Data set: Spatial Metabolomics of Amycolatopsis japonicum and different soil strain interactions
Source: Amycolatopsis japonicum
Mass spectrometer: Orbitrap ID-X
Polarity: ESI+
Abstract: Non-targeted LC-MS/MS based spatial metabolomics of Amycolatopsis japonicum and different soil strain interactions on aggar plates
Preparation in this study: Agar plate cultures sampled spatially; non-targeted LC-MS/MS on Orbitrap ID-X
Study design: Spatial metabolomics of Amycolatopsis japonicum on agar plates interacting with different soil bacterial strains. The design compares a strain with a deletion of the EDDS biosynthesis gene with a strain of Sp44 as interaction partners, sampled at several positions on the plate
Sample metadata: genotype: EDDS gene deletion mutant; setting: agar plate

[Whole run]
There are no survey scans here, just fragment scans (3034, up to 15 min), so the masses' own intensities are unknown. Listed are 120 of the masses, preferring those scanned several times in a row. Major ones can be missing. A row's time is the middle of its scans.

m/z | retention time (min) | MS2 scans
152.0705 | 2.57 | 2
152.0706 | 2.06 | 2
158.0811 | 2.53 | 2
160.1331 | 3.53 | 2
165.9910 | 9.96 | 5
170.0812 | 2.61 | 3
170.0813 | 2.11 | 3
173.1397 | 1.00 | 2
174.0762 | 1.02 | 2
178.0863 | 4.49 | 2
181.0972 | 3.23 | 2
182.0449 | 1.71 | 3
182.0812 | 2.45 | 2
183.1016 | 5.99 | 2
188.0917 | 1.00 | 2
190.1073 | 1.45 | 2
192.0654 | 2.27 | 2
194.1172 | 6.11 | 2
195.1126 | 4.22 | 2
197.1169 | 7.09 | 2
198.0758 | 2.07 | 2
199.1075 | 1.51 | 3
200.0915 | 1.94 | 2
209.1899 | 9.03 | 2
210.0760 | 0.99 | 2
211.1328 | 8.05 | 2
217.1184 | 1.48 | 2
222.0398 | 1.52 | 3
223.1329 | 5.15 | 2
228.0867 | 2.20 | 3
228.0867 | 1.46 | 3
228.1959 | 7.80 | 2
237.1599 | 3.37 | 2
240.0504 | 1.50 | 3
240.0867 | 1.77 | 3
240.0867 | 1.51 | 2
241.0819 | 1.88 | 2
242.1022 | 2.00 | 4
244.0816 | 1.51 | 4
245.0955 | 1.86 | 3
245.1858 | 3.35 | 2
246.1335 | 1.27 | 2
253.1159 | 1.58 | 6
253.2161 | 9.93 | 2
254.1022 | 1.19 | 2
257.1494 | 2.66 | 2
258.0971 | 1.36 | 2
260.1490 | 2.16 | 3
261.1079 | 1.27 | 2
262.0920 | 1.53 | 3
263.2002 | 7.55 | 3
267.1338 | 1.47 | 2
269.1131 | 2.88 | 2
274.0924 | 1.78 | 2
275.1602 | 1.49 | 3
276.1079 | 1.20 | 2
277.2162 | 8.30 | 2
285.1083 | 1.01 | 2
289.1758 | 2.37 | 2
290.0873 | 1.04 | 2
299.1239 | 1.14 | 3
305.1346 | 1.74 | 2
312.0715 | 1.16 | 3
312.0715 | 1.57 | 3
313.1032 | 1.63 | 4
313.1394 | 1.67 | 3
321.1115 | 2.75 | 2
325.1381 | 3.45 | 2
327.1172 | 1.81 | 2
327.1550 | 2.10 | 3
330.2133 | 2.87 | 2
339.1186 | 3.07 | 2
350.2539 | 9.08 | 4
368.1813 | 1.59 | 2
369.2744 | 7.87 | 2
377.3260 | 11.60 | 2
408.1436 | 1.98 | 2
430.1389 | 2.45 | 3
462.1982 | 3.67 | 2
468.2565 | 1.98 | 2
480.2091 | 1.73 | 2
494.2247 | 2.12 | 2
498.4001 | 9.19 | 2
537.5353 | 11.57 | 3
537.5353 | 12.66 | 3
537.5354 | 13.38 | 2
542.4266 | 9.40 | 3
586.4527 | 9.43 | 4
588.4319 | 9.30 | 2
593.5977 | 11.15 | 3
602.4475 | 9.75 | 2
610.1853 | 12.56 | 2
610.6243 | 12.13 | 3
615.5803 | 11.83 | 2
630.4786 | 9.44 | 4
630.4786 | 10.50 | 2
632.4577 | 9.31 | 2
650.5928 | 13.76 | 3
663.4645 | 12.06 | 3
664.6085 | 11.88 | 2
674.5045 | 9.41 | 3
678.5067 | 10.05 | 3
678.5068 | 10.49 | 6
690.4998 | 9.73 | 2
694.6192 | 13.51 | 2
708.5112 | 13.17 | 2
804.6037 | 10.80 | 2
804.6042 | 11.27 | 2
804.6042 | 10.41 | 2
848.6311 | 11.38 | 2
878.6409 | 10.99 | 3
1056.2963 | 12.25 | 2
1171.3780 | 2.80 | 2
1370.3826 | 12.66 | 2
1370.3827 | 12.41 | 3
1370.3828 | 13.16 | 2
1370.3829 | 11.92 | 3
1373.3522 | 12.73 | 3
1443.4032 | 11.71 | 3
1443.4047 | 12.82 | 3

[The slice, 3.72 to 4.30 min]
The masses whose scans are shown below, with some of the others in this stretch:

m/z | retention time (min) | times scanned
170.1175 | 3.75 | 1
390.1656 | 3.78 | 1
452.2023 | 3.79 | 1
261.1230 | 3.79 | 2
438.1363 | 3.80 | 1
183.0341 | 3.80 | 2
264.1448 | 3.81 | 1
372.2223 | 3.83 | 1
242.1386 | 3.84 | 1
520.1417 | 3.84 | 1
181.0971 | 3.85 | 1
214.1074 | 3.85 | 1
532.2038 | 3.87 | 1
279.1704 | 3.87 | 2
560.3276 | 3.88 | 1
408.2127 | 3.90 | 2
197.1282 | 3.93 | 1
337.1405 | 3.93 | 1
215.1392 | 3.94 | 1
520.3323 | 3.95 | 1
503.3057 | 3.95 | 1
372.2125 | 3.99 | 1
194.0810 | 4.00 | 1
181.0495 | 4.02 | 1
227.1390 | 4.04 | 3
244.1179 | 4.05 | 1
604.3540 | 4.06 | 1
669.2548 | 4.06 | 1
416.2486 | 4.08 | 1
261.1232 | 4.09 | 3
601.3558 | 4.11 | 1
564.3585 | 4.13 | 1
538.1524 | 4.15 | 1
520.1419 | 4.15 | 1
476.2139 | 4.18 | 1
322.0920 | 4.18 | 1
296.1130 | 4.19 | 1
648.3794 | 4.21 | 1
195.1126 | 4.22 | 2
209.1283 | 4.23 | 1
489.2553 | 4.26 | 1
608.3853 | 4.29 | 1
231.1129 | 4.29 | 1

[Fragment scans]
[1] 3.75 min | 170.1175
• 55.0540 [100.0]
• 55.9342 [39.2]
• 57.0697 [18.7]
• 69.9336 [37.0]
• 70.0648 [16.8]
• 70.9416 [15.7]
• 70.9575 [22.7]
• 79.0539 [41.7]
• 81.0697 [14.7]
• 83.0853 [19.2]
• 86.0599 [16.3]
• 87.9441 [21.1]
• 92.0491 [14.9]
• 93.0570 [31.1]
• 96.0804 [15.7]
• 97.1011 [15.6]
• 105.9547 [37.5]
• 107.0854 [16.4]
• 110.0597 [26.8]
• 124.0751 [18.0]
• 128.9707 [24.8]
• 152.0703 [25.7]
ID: Ion C9H16NO2+, likely [M+H]+ of C9H15NO2; structure open. Estimated probability 0.74.
Annotated peaks: 55.0540 = C4H7+; 57.0697 = C4H9+; 70.0648 = C4H8N+; 79.0539 = C6H7+ loss of C3H9NO2; 81.0697 = C6H9+ loss of C3H7NO2; 83.0853 = C6H11+ loss of C3H5NO2; 86.0599 = C4H8NO+ loss of C5H8O; 92.0491 = C6H6N+; 93.0570 = C6H7N+•; 96.0804 = C6H10N+ loss of C3H6O2; 97.1011 = C7H13+ loss of C2H3NO2; 107.0854 = C8H11+ loss of CH5NO2; 110.0597 = C6H8NO+ loss of C3H8O; 124.0751 = C7H10NO+ loss of C2H6O

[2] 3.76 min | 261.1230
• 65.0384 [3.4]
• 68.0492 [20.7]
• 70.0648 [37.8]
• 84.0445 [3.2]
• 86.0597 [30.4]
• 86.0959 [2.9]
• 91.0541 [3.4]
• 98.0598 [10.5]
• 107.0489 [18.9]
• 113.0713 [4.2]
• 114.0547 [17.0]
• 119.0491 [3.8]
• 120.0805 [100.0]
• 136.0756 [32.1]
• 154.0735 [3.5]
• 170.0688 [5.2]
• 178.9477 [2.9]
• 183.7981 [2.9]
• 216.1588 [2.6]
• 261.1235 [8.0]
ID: Ion formula C14H17N2O3+; adduct and structure open. Estimated probability 1.00.
Annotated peaks: 68.0492 = C4H6N+; 70.0648 = C4H8N+; 86.0597 = C4H8NO+; 98.0598 = C5H8NO+; 107.0489 = C7H7O+; 113.0713 = C5H9N2O+; 114.0547 = C5H8NO2+; 120.0805 = C8H10N+; 136.0756 = C8H10NO+; 261.1235 = precursor

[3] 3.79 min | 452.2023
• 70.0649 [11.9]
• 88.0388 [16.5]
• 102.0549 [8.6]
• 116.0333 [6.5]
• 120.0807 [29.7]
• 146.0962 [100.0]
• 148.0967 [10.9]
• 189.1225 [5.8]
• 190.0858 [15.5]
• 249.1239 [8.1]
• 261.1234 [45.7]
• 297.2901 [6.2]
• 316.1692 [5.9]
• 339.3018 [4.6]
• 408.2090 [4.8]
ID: Best ion formula, uncertain: C21H30N3O8+. This ion alone may not settle the call. Estimated probability 0.56.
Annotated peaks: 70.0649 = C4H8N+; 88.0388 = C3H6NO2+; 102.0549 = C4H8NO2+; 116.0333 = C4H6NO3+; 120.0807 = C8H10N+; 146.0962 = C10H12N+; 148.0967 = C6H14NO3+; 189.1225 = C8H17N2O3+; 190.0858 = C11H12NO2+; 261.1234 = C14H17N2O3+

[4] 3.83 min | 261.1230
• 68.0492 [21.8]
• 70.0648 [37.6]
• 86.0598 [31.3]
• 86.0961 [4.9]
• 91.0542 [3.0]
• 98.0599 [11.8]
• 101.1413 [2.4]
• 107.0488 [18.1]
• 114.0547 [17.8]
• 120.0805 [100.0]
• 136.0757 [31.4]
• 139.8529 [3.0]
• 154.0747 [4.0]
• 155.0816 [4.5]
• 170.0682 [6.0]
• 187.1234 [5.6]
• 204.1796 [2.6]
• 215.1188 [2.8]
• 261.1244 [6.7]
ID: Ion formula C14H17N2O3+; adduct and structure open. Estimated probability 1.00.
Annotated peaks: 68.0492 = C4H6N+; 70.0648 = C4H8N+; 86.0598 = C4H8NO+; 86.0961 = C5H12N+; 98.0599 = C5H8NO+; 107.0488 = C7H7O+; 114.0547 = C5H8NO2+; 120.0805 = C8H10N+; 136.0757 = C8H10NO+; 155.0816 = C7H11N2O2+; 187.1234 = C12H15N2+ loss of C2H2O3; 261.1244 = precursor

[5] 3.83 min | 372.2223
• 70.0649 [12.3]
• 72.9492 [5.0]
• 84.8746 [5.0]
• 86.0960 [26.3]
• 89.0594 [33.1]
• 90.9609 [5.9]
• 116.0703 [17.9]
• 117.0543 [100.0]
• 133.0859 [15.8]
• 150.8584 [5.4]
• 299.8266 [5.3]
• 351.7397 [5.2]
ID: Best ion formula, uncertain: C15H34NO9+. Estimated probability 0.87.
Annotated peaks: 89.0594 = C4H9O2+; 117.0543 = C5H9O3+; 133.0859 = C6H13O3+

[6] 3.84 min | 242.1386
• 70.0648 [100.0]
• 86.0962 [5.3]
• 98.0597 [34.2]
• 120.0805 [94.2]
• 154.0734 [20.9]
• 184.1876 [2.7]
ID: Ion formula C12H20NO4+; adduct and structure open. Estimated probability 0.96.
Annotated peaks: 70.0648 = C4H8N+; 86.0962 = C5H12N+; 98.0597 = C5H8NO+; 120.0805 = C8H10N+

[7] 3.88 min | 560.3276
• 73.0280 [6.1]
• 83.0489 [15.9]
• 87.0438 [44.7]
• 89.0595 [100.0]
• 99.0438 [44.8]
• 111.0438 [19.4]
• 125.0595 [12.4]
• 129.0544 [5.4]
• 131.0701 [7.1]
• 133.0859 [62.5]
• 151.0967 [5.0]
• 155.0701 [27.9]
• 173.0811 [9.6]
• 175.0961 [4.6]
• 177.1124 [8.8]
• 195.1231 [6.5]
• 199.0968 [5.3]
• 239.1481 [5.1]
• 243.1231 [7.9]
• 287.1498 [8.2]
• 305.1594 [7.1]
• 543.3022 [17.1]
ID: Ion C24H50NO13+, likely [M+NH4]+ of C24H46O13; structure open. Estimated probability 0.97.
Annotated peaks: 73.0280 = C3H5O2+; 83.0489 = C5H7O+; 87.0438 = C4H7O2+; 89.0595 = C4H9O2+; 99.0438 = C5H7O2+; 111.0438 = C6H7O2+; 125.0595 = C7H9O2+; 129.0544 = C6H9O3+; 131.0701 = C6H11O3+; 133.0859 = C6H13O3+; 151.0967 = C6H15O4+; 155.0701 = C8H11O3+; 173.0811 = C8H13O4+; 175.0961 = C8H15O4+; 177.1124 = C8H17O4+; 195.1231 = C8H19O5+; 199.0968 = C10H15O4+; 239.1481 = C10H23O6+; 243.1231 = C12H19O5+; 305.1594 = C14H25O7+

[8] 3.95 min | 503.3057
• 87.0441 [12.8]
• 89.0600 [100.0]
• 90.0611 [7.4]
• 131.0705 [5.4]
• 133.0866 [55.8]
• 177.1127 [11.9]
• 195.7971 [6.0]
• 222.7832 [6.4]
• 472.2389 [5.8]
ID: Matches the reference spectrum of undecaethylene glycol. Formula C22H46O12, ion [M+H]+, structure OCCOCCOCCOCCOCCOCCOCCOCCOCCOCCOCCO.
Annotated peaks: 87.0441 = C4H7O2+; 89.0600 = C4H9O2+ from *CCOCCO; 131.0705 = C6H11O3+; 133.0866 = C6H13O3+ from *CCOCCOCCO; 177.1127 = C8H17O4+ from *CCOCCOCCOCCO

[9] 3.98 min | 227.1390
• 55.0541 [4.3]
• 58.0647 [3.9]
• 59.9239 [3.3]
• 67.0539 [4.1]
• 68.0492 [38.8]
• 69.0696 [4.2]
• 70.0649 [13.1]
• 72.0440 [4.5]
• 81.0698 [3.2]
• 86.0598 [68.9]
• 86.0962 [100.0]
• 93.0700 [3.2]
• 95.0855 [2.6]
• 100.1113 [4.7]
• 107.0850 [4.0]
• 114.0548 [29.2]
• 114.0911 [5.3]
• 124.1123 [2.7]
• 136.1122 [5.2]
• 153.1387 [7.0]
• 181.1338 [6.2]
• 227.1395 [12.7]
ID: Level 3: C11H18N2O3 | [M+H]+ | cyclo(L-Leu-L-4-Hyp) or isomer | CC(C)CC1NC(=O)C2CC(O)CN2C1=O.
Annotated peaks: 58.0647 = C3H8N+; 67.0539 = C5H7+; 68.0492 = C4H6N+; 69.0696 = C5H9+; 70.0649 = C4H8N+; 72.0440 = C3H6NO+; 81.0698 = C6H9+; 86.0598 = C4H8NO+; 86.0962 = C5H12N+; 93.0700 = C7H9+; 107.0850 = C8H11+; 114.0548 = C5H8NO2+; 114.0911 = C6H12NO+; 124.1123 = C8H14N+; 136.1122 = C9H14N+ loss of C2H5NO3; 153.1387 = C9H17N2+ loss of C2H2O3; 181.1338 = C10H17N2O+ loss of CH2O2; 227.1395 = precursor

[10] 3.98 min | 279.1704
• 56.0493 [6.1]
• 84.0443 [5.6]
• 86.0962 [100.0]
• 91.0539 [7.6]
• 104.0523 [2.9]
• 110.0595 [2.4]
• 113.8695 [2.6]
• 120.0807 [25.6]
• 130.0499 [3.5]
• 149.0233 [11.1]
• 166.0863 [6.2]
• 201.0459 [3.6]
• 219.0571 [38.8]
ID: Ion C15H23N2O3+, likely [M+H]+ of C15H22N2O3; structure open. Estimated probability 0.98.
Candidates for C15H22N2O3 [M+H]+, with the chance of each: 0.10 H-Ile-Phe, CCC(C)C(N)C(=O)NC(Cc1ccccc1)C(=O)O; 0.05 H-Leu-Phe-OH, CC(C)CC(N)C(=O)NC(Cc1ccccc1)C(=O)O; 0.85 none of these
Annotated peaks: 56.0493 = C3H6N+; 84.0443 = C4H6NO+; 86.0962 = C5H12N+; 91.0539 = C7H7+; 120.0807 = C8H10N+; 149.0233 = C8H5O3+; 166.0863 = C9H12NO2+

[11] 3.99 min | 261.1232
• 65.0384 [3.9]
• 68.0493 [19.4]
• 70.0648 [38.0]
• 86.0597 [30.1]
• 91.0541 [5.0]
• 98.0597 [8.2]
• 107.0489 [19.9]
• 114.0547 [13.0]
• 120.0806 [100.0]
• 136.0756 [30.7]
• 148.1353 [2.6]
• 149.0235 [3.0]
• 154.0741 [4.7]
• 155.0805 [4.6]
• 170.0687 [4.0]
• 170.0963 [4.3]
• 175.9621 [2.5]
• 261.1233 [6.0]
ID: Ion formula C14H17N2O3+; adduct and structure open. Estimated probability 1.00.
Annotated peaks: 68.0493 = C4H6N+; 70.0648 = C4H8N+; 86.0597 = C4H8NO+; 91.0541 = C7H7+; 98.0597 = C5H8NO+; 107.0489 = C7H7O+; 114.0547 = C5H8NO2+; 120.0806 = C8H10N+; 136.0756 = C8H10NO+; 155.0805 = C7H11N2O2+; 170.0963 = C12H12N+ loss of C2H5NO3; 261.1233 = precursor

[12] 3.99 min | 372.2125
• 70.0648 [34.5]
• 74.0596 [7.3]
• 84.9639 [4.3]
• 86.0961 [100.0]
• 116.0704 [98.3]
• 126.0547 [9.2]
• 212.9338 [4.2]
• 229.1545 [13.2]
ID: Ion C17H30N3O6+, likely [M+H]+ of C17H29N3O6; structure open. Estimated probability 0.97.
Annotated peaks: 70.0648 = C4H8N+; 74.0596 = C3H8NO+; 86.0961 = C5H12N+; 116.0704 = C5H10NO2+; 126.0547 = C6H8NO2+; 229.1545 = C11H21N2O3+

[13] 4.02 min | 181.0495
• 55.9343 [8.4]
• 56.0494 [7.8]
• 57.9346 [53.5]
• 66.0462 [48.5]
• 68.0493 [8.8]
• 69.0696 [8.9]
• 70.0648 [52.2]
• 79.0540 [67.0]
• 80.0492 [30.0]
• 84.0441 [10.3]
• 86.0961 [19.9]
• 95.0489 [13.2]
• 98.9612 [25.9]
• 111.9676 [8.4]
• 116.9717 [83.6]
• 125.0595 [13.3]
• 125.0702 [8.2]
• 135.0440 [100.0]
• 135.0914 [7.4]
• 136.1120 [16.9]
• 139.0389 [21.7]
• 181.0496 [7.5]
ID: Precursor loses C2H2O to 139.0389, CH2O2 to 135.0440, C3H2O3 to 95.0489. Low-mass fragments fit 139.0389 C7H7O3+, 125.0595 C7H9O2+, 95.0489 C6H7O+, 79.0540 C6H7+.

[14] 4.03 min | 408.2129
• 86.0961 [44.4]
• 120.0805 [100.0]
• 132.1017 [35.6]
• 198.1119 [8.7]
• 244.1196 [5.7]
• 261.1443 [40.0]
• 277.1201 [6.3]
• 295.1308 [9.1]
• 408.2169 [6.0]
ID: Ion C20H30N3O6+, likely [M+H]+ of C20H29N3O6; structure open. Estimated probability 1.00.
Candidates for C20H29N3O6 [M+H]+, with the chance of each: 0.16 CC(C)CC(NC(=O)CCC(NC(=O)C(N)Cc1ccccc1)C(=O)O)C(=O)O (in silico); 0.84 none of these
Annotated peaks: 86.0961 = C5H12N+; 120.0805 = C8H10N+; 132.1017 = C6H14NO2+; 198.1119 = C10H16NO3+; 261.1443 = C11H21N2O5+

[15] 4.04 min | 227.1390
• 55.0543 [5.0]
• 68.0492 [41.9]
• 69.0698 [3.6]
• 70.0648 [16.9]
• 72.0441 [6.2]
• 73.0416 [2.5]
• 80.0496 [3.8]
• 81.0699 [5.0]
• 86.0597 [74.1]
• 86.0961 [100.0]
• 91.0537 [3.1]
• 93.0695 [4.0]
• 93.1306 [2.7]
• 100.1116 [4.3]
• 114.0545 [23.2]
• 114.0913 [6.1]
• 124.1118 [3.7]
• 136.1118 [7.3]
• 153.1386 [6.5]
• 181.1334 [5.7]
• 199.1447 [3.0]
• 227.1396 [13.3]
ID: Tentative: cyclo(L-Leu-L-4-Hyp) (C11H18N2O3, [M+H]+), CC(C)CC1NC(=O)C2CC(O)CN2C1=O, or a close isomer.
Annotated peaks: 68.0492 = C4H6N+; 69.0698 = C5H9+; 70.0648 = C4H8N+; 72.0441 = C3H6NO+; 80.0496 = C5H6N+; 81.0699 = C6H9+; 86.0597 = C4H8NO+; 86.0961 = C5H12N+; 93.0695 = C7H9+; 114.0545 = C5H8NO2+; 114.0913 = C6H12NO+; 124.1118 = C8H14N+; 136.1118 = C9H14N+ loss of C2H5NO3; 153.1386 = C9H17N2+ loss of C2H2O3; 181.1334 = C10H17N2O+ loss of CH2O2; 227.1396 = precursor

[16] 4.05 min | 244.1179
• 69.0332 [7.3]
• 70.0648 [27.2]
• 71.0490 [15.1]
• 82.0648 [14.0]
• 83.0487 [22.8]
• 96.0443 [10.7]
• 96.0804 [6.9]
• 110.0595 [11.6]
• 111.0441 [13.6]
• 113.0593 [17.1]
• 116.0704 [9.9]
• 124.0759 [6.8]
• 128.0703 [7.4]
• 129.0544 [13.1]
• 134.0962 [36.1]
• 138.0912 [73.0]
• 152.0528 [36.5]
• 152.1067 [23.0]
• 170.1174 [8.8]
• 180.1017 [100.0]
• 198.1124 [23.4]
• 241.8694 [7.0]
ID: Ion C11H18NO5+, likely [M+H]+ of C11H17NO5; structure open. Estimated probability 0.84. Likely class: Carboxylic acids and derivatives.
Annotated peaks: 69.0332 = C4H5O+; 70.0648 = C4H8N+; 71.0490 = C4H7O+; 82.0648 = C5H8N+; 83.0487 = C5H7O+; 96.0443 = C5H6NO+; 96.0804 = C6H10N+; 110.0595 = C6H8NO+; 111.0441 = C6H7O2+; 113.0593 = C6H9O2+; 116.0704 = C5H10NO2+; 124.0759 = C7H10NO+; 128.0703 = C6H10NO2+; 129.0544 = C6H9O3+; 134.0962 = C9H12N+; 138.0912 = C8H12NO+; 152.1067 = C9H14NO+ loss of C2H4O4; 170.1174 = C9H16NO2+ loss of C2H2O3; 180.1017 = C10H14NO2+ loss of CH2O2 + H2O; 198.1124 = C10H16NO3+ loss of CH2O2

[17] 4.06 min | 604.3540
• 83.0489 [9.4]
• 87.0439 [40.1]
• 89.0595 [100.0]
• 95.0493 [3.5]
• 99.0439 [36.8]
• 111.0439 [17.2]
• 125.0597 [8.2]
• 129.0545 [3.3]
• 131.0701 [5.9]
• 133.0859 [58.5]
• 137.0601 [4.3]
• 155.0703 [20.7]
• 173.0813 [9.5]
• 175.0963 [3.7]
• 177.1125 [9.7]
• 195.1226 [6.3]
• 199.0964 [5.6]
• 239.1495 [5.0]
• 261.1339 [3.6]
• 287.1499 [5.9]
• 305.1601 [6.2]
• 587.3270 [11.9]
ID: Ion C26H54NO14+, likely [M+NH4]+ of C26H50O14; structure open. Estimated probability 0.97.
Annotated peaks: 83.0489 = C5H7O+; 87.0439 = C4H7O2+; 89.0595 = C4H9O2+; 99.0439 = C5H7O2+; 111.0439 = C6H7O2+; 125.0597 = C7H9O2+; 131.0701 = C6H11O3+; 133.0859 = C6H13O3+; 137.0601 = C8H9O2+; 155.0703 = C8H11O3+; 173.0813 = C8H13O4+; 177.1125 = C8H17O4+; 195.1226 = C8H19O5+; 199.0964 = C10H15O4+; 587.3270 = C26H51O14+ loss of NH3

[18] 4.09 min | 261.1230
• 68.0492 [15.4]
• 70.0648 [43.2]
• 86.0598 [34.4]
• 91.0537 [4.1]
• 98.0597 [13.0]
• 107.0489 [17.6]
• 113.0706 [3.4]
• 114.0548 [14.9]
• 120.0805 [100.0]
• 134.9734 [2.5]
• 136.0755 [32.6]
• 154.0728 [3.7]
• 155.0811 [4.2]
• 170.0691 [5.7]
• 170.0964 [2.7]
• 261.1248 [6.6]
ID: Ion formula C14H17N2O3+; adduct and structure open. Estimated probability 1.00. Likely class: Carboxylic acids and derivatives.
Annotated peaks: 68.0492 = C4H6N+; 70.0648 = C4H8N+; 86.0598 = C4H8NO+; 91.0537 = C7H7+; 98.0597 = C5H8NO+; 107.0489 = C7H7O+; 114.0548 = C5H8NO2+; 120.0805 = C8H10N+; 136.0755 = C8H10NO+; 155.0811 = C7H11N2O2+; 261.1248 = precursor

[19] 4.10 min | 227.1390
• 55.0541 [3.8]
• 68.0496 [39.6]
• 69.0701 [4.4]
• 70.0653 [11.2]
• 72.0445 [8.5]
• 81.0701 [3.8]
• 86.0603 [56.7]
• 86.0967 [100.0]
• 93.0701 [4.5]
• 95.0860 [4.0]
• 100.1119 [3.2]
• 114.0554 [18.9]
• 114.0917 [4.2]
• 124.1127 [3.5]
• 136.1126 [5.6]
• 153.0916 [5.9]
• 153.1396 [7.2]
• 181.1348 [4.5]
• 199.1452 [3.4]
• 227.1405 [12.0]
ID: [M+H]+ of C11H18N2O3. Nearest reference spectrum cyclo(L-Leu-L-4-Hyp), C12CC(O)CN1C(=O)C(CC(C)C)NC2=O; the fit is partial, so an isomer is as likely.
Annotated peaks: 68.0496 = C4H6N+; 86.0603 = C4H8NO+; 86.0967 = C5H12N+; 114.0554 = C5H8NO2+; 114.0917 = C6H12NO+; 136.1126 = C9H14N+ loss of C2H5NO3; 227.1405 = precursor

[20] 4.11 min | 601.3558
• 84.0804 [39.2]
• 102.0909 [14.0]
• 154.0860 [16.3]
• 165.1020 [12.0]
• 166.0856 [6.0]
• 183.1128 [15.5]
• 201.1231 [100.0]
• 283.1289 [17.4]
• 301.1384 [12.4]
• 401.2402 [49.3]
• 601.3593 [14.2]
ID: Putatively deferrioxamine E (C27H48N6O9, [M+H]+): C1CCNC(=O)CCC(=O)N(O)CCCCCNC(=O)CCC(=O)N(O)CCCCCNC(=O)CCC(=O)N(O)CC1.
Annotated peaks: 84.0804 = C5H10N+; 102.0909 = C5H12NO+; 154.0860 = C8H12NO2+; 165.1020 = C9H13N2O+; 166.0856 = C9H12NO2+; 183.1128 = C9H15N2O2+; 201.1231 = C9H17N2O3+; 301.1384 = C13H21N2O6+; 401.2402 = C20H35NO7+•; 601.3593 = precursor

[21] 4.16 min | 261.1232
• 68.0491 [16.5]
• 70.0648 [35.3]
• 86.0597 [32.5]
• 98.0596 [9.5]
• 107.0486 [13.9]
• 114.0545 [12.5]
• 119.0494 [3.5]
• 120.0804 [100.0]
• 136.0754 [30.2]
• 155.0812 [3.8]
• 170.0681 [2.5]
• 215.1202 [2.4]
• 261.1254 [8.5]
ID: Ion C14H17N2O3+, likely [M+H]+ of C14H16N2O3; structure open. Estimated probability 0.94.
Annotated peaks: 68.0491 = C4H6N+; 70.0648 = C4H8N+; 86.0597 = C4H8NO+; 98.0596 = C5H8NO+; 107.0486 = C7H7O+; 114.0545 = C5H8NO2+; 120.0804 = C8H10N+; 136.0754 = C8H10NO+; 261.1254 = precursor

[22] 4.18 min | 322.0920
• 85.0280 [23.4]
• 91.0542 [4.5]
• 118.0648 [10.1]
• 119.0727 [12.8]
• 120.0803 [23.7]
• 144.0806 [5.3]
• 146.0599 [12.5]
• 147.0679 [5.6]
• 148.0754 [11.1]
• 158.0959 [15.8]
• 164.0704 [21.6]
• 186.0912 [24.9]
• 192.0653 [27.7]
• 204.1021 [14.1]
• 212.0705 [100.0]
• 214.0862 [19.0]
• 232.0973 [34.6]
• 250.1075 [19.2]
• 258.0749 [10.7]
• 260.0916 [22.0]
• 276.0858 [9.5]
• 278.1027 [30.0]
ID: Ion formula C15H16NO7+; adduct and structure open. Estimated probability 0.99.
Annotated peaks: 85.0280 = C4H5O2+; 91.0542 = C7H7+; 118.0648 = C8H8N+; 119.0727 = C8H9N+•; 120.0803 = C8H10N+; 144.0806 = C10H10N+; 146.0599 = C9H8NO+; 148.0754 = C9H10NO+; 158.0959 = C11H12N+; 164.0704 = C9H10NO2+; 186.0912 = C12H12NO+; 192.0653 = C10H10NO3+; 204.1021 = C12H14NO2+; 212.0705 = C13H10NO2+; 214.0862 = C13H12NO2+; 232.0973 = C13H14NO3+ loss of C2H2O4; 250.1075 = C13H16NO4+ loss of C2O3; 258.0749 = C14H12NO4+ loss of CH2O2 + H2O; 260.0916 = C14H14NO4+ loss of CH2O3; 276.0858 = C14H14NO5+ loss of CH2O2; 278.1027 = C14H16NO5+ loss of CO2

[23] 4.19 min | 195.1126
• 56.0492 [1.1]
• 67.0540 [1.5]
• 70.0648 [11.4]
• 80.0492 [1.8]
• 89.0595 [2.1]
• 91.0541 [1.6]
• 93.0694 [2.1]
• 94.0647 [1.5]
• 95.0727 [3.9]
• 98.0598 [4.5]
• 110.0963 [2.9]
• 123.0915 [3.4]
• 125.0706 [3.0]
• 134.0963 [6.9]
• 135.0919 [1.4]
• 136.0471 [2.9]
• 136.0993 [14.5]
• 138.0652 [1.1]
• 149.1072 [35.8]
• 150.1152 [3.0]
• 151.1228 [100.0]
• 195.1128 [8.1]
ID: Ion C10H15N2O2+, likely [M+H]+ of C10H14N2O2; structure open. Estimated probability 0.90.
Annotated peaks: 70.0648 = C4H8N+; 98.0598 = C5H8NO+ loss of C5H7NO; 134.0963 = C9H12N+ loss of CH3NO2; 136.0993 = C8H12N2+•; 149.1072 = C9H13N2+ loss of CH2O2; 151.1228 = C9H15N2+ loss of CO2; 195.1128 = precursor

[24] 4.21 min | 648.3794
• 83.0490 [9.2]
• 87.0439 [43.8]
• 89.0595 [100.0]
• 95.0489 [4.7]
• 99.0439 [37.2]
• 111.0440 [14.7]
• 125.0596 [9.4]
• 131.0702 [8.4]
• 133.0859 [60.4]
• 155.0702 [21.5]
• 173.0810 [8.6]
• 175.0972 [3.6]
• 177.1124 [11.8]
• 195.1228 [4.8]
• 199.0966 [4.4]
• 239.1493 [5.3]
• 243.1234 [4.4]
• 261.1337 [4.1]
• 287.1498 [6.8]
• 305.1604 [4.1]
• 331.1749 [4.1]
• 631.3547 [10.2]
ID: Ion C28H58NO15+, likely [M+NH4]+ of C28H54O15; structure open. Estimated probability 0.97.
Candidates for C28H54O15 [M+NH4]+, with the chance of each: 0.14 OCCOCCOCCOCCOCCOCCOC1COC2C(OCCOCCOCCOCCOCCO)COC12 (in silico); 0.86 none of these
Annotated peaks: 83.0490 = C5H7O+; 87.0439 = C4H7O2+; 89.0595 = C4H9O2+; 95.0489 = C6H7O+; 99.0439 = C5H7O2+; 111.0440 = C6H7O2+; 125.0596 = C7H9O2+; 131.0702 = C6H11O3+; 133.0859 = C6H13O3+; 155.0702 = C8H11O3+; 173.0810 = C8H13O4+; 177.1124 = C8H17O4+; 195.1228 = C8H19O5+; 199.0966 = C10H15O4+; 239.1493 = C10H23O6+; 331.1749 = C16H27O7+

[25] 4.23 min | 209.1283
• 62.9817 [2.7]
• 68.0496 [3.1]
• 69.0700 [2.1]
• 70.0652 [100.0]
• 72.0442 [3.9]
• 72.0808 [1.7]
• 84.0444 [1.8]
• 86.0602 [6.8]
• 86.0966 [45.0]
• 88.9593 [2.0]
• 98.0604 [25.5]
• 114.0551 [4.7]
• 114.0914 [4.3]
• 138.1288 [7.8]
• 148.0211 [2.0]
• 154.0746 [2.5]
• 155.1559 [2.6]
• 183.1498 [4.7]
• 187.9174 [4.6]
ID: Ion formula C11H17N2O2+; adduct and structure open. Estimated probability 0.99.
Annotated peaks: 70.0652 = C4H8N+; 86.0602 = C4H8NO+; 86.0966 = C5H12N+; 98.0604 = C5H8NO+; 114.0551 = C5H8NO2+ loss of C6H9N; 114.0914 = C6H12NO+ loss of C5H5NO

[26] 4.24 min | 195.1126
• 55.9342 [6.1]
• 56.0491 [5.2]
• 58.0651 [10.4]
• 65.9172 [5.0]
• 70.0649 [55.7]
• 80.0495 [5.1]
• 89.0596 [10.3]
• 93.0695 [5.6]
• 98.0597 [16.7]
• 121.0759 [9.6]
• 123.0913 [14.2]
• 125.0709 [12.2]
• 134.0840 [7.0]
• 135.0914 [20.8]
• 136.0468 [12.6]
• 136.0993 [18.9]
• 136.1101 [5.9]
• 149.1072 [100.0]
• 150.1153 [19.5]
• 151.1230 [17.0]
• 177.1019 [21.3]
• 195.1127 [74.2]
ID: Ion formula C10H15N2O2+; adduct and structure open. Estimated probability 0.99.
Annotated peaks: 56.0491 = C3H6N+; 58.0651 = C3H8N+; 70.0649 = C4H8N+; 80.0495 = C5H6N+; 93.0695 = C7H9+; 98.0597 = C5H8NO+ loss of C5H7NO; 121.0759 = C7H9N2+ loss of C3H6O2; 123.0913 = C7H11N2+ loss of C3H4O2; 125.0709 = C6H9N2O+ loss of C4H6O; 135.0914 = C8H11N2+ loss of C2H4O2; 136.0993 = C8H12N2+•; 149.1072 = C9H13N2+ loss of CH2O2; 150.1153 = C9H14N2+•; 151.1230 = C9H15N2+ loss of CO2; 177.1019 = C10H13N2O+ loss of H2O; 195.1127 = precursor

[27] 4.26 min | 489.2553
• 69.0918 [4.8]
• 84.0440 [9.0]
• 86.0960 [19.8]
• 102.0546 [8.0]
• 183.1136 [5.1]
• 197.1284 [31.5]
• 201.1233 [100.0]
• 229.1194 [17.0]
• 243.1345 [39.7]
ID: Ion formula C21H37N4O9+; adduct and structure open. Estimated probability 0.99.
Annotated peaks: 84.0440 = C4H6NO+; 86.0960 = C5H12N+; 102.0546 = C4H8NO2+; 197.1284 = C10H17N2O2+; 201.1233 = C9H17N2O3+

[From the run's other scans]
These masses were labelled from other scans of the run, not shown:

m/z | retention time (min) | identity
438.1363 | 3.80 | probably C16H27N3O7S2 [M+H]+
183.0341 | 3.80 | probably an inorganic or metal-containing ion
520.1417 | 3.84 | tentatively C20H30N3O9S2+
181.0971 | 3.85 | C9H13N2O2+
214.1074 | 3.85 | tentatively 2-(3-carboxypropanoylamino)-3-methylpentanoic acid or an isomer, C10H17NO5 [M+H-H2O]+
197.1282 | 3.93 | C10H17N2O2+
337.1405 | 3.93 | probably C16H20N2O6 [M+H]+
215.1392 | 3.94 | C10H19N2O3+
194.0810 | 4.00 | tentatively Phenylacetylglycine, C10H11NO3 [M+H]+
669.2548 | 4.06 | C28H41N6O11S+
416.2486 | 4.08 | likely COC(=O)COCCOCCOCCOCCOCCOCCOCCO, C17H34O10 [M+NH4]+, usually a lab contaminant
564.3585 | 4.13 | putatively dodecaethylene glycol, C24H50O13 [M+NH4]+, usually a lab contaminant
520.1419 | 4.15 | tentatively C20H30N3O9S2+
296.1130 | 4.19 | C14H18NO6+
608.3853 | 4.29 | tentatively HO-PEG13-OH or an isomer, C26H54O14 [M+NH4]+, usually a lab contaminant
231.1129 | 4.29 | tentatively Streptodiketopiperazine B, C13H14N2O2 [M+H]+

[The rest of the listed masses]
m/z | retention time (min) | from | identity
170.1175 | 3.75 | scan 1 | probably C9H15NO2 [M+H]+
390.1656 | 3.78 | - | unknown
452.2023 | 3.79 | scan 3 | tentatively C21H30N3O8+
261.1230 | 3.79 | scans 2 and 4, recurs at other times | C14H17N2O3+ (perhaps background, or a peak's tail)
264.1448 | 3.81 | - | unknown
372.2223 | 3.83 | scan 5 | tentatively C15H34NO9+
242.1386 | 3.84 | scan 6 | C12H20NO4+
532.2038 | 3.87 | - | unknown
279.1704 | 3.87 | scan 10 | probably C15H22N2O3 [M+H]+
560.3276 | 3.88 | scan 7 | probably C24H46O13 [M+NH4]+
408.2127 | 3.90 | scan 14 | probably C20H29N3O6 [M+H]+
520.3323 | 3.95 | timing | probably [M+NH4]+ of the molecule that gives 503.3057 (putatively undecaethylene glycol), usually a lab contaminant
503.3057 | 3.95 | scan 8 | putatively undecaethylene glycol, C22H46O12 [M+H]+, usually a lab contaminant
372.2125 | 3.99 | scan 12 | probably C17H29N3O6 [M+H]+
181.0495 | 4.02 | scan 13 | unknown
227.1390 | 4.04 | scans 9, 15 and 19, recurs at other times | tentatively cyclo(L-Leu-L-4-Hyp) or an isomer, C11H18N2O3 [M+H]+ (perhaps background, or a peak's tail)
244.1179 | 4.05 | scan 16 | probably C11H17NO5 [M+H]+
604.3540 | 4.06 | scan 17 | probably C26H50O14 [M+NH4]+
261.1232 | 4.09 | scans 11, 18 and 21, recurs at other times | probably C14H16N2O3 [M+H]+ (perhaps background, or a peak's tail)
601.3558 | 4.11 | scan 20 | putatively deferrioxamine E, C27H48N6O9 [M+H]+
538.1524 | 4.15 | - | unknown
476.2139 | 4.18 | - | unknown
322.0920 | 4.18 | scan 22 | C15H16NO7+
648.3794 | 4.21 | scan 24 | probably C28H54O15 [M+NH4]+
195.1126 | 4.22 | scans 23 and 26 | probably C10H14N2O2 [M+H]+
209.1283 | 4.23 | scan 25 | C11H17N2O2+
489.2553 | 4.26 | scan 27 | C21H37N4O9+

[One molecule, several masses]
- At 3.95 min, 2 masses probably come from one molecule, putatively undecaethylene glycol (C22H46O12), usually a lab contaminant: 503.3057 [M+H]+ and 520.3323 [M+NH4]+.